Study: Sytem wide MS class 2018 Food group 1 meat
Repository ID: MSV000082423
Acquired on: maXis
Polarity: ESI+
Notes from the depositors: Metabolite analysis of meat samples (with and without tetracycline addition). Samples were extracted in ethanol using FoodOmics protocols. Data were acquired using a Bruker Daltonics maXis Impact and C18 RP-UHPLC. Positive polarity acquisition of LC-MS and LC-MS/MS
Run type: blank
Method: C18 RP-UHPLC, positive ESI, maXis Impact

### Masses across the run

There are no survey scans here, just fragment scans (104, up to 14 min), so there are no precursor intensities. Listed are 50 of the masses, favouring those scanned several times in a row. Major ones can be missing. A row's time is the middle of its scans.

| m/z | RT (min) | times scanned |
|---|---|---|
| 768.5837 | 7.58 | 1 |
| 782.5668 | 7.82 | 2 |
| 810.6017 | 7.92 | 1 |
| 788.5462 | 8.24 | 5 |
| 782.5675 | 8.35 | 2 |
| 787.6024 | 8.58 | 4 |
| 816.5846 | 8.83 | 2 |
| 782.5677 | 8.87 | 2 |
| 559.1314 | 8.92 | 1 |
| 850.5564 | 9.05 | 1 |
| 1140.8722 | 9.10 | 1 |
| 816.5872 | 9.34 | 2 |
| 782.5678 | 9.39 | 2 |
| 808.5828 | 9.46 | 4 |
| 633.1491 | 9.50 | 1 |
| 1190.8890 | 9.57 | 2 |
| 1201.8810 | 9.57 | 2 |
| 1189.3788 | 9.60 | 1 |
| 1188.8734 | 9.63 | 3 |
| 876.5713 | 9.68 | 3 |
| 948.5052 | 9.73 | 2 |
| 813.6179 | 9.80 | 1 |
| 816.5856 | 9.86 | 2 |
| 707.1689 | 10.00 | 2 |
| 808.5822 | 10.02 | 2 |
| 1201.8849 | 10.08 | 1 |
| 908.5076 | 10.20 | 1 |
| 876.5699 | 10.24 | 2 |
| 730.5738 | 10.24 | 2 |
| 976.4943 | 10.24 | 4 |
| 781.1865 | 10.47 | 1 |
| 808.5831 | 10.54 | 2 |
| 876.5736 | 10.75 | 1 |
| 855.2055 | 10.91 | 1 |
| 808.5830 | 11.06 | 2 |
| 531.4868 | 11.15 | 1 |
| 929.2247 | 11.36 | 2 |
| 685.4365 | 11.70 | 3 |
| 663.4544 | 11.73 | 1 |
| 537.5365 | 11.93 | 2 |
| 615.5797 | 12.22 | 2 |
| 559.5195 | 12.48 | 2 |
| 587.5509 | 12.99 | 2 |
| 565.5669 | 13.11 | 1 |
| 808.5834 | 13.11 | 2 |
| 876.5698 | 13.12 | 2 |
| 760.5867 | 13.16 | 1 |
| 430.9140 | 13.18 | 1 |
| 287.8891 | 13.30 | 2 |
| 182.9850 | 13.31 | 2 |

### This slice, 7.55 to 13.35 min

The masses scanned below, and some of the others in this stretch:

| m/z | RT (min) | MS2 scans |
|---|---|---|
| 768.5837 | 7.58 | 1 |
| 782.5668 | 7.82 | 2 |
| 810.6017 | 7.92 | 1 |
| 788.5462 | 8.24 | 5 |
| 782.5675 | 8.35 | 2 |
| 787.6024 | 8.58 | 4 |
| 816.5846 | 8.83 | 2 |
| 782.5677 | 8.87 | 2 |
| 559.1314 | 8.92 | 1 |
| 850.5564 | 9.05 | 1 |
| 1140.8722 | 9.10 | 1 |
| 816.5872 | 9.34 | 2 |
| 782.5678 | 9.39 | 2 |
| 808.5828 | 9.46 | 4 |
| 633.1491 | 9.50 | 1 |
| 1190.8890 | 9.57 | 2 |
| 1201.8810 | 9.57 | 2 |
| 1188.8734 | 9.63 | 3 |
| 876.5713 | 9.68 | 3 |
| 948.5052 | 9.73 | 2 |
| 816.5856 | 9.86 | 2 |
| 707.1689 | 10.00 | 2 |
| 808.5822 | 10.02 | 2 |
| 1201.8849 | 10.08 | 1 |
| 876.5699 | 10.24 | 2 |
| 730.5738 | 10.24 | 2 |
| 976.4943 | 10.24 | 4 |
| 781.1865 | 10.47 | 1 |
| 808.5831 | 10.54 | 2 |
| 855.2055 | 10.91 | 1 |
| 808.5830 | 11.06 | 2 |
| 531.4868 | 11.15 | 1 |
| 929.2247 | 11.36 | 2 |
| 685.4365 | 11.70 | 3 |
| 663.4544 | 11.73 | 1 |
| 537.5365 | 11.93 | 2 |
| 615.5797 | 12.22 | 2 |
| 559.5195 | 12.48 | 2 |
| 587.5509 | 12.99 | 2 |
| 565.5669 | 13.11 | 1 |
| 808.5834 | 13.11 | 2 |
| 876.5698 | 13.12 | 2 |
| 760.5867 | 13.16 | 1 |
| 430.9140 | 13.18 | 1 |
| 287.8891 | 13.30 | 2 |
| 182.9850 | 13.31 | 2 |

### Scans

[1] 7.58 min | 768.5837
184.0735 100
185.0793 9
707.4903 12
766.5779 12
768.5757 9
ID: Tentative composition C44H81NO7P+. What was isolated is the M+2 isotope of that ion. Confidence 0.60.

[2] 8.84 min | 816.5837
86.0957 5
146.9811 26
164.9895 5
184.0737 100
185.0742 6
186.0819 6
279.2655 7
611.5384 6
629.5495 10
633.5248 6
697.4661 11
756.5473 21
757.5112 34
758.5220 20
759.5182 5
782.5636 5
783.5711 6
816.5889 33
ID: Tentative composition C46H84NNaO7P+. Confidence 0.85. Class: Glycerophospholipids.
Fragment ions:
  816.5889 C46H84NNaO7P+ (precursor)
  758.5220 C43H76NaO7P+•
  757.5112 C43H75NaO7P+ loss of C3H9N
  756.5473 C44H78NaO6P+•
  279.2655 C17H36NaO+
  86.0957 C5H12N+

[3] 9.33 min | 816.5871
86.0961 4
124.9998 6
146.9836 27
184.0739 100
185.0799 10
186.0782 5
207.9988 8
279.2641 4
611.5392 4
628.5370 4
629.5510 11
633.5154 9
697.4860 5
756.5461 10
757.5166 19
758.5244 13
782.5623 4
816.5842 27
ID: Tentative composition C46H84NNaO7P+. Confidence 0.85. Class: Glycerophospholipids.
Fragment ions:
  816.5842 C46H84NNaO7P+ (precursor)
  758.5244 C43H76NaO7P+•
  757.5166 C43H75NaO7P+ loss of C3H9N
  628.5370 C35H76NNaO4P+
  207.9988 C3H8NNaO6P+
  86.0961 C5H12N+

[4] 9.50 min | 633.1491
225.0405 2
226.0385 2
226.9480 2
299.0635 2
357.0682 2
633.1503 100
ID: Likely siloxane background ion. This scan alone may not settle the call. Confidence 0.93.

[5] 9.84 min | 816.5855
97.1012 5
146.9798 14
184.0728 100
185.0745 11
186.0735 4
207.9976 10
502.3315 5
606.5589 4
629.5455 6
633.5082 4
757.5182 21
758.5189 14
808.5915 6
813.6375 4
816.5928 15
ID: Tentative composition C46H84NNaO7P+. Confidence 0.85. Class: Glycerophospholipids.
Fragment ions:
  816.5928 C46H84NNaO7P+ (precursor)
  758.5189 C43H76NaO7P+•
  757.5182 C43H75NaO7P+ loss of C3H9N
  502.3315 C26H49NO6P+
  207.9976 C3H8NNaO6P+
  186.0735 C6H13NNaO4+
  97.1012 C7H13+

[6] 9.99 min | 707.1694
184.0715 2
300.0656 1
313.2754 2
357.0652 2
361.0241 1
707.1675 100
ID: Likely siloxane background ion. This scan alone may not settle the call. Confidence 0.93.

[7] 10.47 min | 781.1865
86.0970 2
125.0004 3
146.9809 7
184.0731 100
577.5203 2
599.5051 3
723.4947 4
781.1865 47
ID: Likely siloxane background ion. This scan alone may not settle the call. Confidence 0.93.

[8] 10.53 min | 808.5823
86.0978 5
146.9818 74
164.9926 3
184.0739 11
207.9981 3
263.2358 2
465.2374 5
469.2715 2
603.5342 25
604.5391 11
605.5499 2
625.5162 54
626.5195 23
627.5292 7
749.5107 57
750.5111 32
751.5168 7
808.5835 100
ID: Ion C44H84NNaO8P+, likely [M+Na]+ of C44H84NO8P; structure open. Confidence 0.70. Class: Glycerophospholipids.
Fragment ions:
  808.5835 C44H84NNaO8P+ (precursor)
  749.5107 C41H75NaO8P+ loss of C3H9N
  465.2374 C23H39NaO6P+
  164.9926 C2H7NaO5P+

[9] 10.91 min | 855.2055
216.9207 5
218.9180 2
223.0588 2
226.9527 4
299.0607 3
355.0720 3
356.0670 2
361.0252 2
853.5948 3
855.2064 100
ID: Likely siloxane background ion. This scan alone may not settle the call. Confidence 0.93.

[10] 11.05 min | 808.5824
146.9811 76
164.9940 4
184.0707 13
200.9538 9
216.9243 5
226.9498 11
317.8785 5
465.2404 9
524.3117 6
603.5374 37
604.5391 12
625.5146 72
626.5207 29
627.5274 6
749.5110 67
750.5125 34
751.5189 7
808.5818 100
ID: Ion formula C44H84NNaO8P+; adduct and structure open. Confidence 0.95. Class: Glycerophospholipids.
Fragment ions:
  808.5818 C44H84NNaO8P+ (precursor)
  749.5110 C41H75NaO8P+ loss of C3H9N
  524.3117 C26H48NNaO6P+
  465.2404 C23H39NaO6P+

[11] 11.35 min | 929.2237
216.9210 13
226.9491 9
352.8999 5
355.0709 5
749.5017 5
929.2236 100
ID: Likely siloxane background ion. This scan alone may not settle the call. Confidence 0.93.

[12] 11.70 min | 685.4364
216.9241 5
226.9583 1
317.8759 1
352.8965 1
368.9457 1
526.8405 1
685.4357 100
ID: Ion formula C42H63NaO4P+; adduct and structure open. This ion alone may not settle the call.

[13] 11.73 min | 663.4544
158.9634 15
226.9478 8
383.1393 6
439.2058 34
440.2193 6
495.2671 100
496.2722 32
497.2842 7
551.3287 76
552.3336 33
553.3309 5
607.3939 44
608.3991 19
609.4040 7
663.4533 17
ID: Putatively Tris(2,4-di-tert-butylphenyl)phosphate (C42H63O4P, [M+H]+): CC(C)(C)c1ccc(OP(=O)(Oc2ccc(C(C)(C)C)cc2C(C)(C)C)Oc2ccc(C(C)(C)C)cc2C(C)(C)C)c(C(C)(C)C)c1. Class: Organic phosphoric acids and derivatives.
Fragment ions:
  663.4533 C42H64O4P+ (precursor)
  607.3939 C38H56O4P+ loss of C4H8
  551.3287 C34H48O4P+
  495.2671 C30H40O4P+
  439.2058 C26H32O4P+
  383.1393 C22H24O4P+

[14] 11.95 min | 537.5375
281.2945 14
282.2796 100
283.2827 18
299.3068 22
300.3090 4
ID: Tentatively N-[2-(hexadecanoylamino)ethyl]hexadecanamide, CCCCCCCCCCCCCCCC(=O)NCCNC(=O)CCCCCCCCCCCCCCC or a related isomer (C34H68N2O2, [M+H]+). Confidence 0.68. Class: Fatty Acyls.
Fragment ions:
  299.3068 C18H39N2O+
  282.2796 C18H36NO+
  281.2945 C18H37N2+

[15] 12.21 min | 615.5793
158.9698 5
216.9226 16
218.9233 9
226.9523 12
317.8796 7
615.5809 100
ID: Likely inorganic or metal-containing ion. Confidence 0.65.

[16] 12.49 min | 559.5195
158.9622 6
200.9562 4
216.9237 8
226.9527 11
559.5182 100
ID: Likely inorganic or metal-containing ion. Confidence 0.80.

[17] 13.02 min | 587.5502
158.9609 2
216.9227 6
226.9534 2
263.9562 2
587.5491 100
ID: Likely inorganic or metal-containing ion. This scan alone may not settle the call. Confidence 0.78.

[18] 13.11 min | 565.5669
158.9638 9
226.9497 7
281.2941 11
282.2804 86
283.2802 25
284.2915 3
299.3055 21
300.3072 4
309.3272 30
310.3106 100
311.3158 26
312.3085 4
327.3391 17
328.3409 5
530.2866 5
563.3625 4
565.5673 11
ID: Tentatively N-[2-(hexadecanoylamino)ethyl]octadecanamide, CCCCCCCCCCCCCCCCCC(=O)NCCNC(=O)CCCCCCCCCCCCCCC or a related isomer (C36H72N2O2, [M+H]+). Confidence 0.56. Class: Fatty Acyls.
Fragment ions:
  565.5673 C36H73N2O2+ (precursor)
  327.3391 C20H43N2O+
  310.3106 C20H40NO+
  309.3272 C20H41N2+
  299.3055 C18H39N2O+
  282.2804 C18H36NO+
  281.2941 C18H37N2+

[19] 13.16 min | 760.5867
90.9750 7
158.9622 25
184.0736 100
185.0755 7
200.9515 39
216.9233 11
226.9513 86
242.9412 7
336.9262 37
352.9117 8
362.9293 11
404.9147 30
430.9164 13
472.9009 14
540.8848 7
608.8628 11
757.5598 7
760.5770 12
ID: [M+H]+ of PC 34:1, C42H82NO8P. Much of the strong signal is not assigned to this ion.

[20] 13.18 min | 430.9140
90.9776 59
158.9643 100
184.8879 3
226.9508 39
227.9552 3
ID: Likely salt cluster ion. Confidence 0.84.

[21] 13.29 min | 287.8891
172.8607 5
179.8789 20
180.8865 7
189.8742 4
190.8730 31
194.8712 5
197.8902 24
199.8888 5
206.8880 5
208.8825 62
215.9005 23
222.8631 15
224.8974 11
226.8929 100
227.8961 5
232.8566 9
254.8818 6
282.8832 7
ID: Likely inorganic or metal-containing ion. Confidence 0.80.

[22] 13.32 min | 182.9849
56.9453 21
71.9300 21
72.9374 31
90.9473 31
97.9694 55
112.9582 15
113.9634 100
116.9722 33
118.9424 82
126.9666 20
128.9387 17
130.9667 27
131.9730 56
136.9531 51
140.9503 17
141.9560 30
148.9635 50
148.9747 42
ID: Likely inorganic or metal-containing ion. Confidence 0.80.

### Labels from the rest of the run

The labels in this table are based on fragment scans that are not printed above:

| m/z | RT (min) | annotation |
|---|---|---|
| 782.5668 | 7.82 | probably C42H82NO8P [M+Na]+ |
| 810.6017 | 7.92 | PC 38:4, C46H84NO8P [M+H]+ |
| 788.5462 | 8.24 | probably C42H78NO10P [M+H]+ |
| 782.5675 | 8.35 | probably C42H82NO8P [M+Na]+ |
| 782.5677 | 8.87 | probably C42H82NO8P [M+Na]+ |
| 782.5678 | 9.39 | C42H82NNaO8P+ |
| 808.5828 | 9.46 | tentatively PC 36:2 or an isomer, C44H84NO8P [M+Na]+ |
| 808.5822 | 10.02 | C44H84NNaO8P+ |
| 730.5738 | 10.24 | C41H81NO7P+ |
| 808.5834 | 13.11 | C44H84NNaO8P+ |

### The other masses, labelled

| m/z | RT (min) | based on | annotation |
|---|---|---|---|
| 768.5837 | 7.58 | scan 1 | perhaps an isotope peak of C44H81NO7P+ |
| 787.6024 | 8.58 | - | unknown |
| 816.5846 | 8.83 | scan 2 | tentatively C46H84NNaO7P+ |
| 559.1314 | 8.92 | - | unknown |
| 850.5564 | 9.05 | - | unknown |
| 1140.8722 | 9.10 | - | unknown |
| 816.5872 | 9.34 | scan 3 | tentatively C46H84NNaO7P+ |
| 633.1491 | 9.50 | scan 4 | probably a siloxane background ion |
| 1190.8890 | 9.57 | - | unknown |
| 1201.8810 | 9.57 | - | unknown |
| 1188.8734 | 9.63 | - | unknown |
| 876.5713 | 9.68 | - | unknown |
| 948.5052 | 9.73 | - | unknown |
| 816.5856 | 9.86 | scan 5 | tentatively C46H84NNaO7P+ |
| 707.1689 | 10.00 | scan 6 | probably a siloxane background ion |
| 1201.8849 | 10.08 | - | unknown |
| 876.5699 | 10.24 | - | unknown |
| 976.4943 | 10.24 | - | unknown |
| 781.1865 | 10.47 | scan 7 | probably a siloxane background ion |
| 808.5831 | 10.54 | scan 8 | probably C44H84NO8P [M+Na]+ |
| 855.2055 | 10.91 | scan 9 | probably a siloxane background ion |
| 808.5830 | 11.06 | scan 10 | C44H84NNaO8P+ |
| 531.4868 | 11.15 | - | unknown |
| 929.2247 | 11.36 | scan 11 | probably a siloxane background ion |
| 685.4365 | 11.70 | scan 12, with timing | probably [M+Na]+ of the molecule that gives 663.4544 (putatively Tris(2,4-di-tert-butylphenyl)phosphate), usually a lab contaminant |
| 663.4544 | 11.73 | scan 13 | putatively Tris(2,4-di-tert-butylphenyl)phosphate, C42H63O4P [M+H]+, usually a lab contaminant |
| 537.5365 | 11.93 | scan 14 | tentatively N-[2-(hexadecanoylamino)ethyl]hexadecanamide or an isomer, C34H68N2O2 [M+H]+, usually a lab contaminant |
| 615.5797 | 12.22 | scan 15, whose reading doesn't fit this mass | unknown |
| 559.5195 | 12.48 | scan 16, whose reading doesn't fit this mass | unknown |
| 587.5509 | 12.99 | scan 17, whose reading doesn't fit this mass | unknown |
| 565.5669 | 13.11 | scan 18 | tentatively N-[2-(hexadecanoylamino)ethyl]octadecanamide or an isomer, C36H72N2O2 [M+H]+, usually a lab contaminant |
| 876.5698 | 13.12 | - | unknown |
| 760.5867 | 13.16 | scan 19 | likely PC 34:1, C42H82NO8P [M+H]+ (the spectrum may be mixed) |
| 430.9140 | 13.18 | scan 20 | probably a salt cluster ion |
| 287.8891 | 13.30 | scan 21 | probably an inorganic or metal-containing ion |
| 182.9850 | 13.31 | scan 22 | probably an inorganic or metal-containing ion |

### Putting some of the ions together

- At 11.73 min, 2 masses probably come from one molecule, putatively Tris(2,4-di-tert-butylphenyl)phosphate (C42H63O4P), usually a lab contaminant: 663.4544 [M+H]+ and 685.4365 [M+Na]+.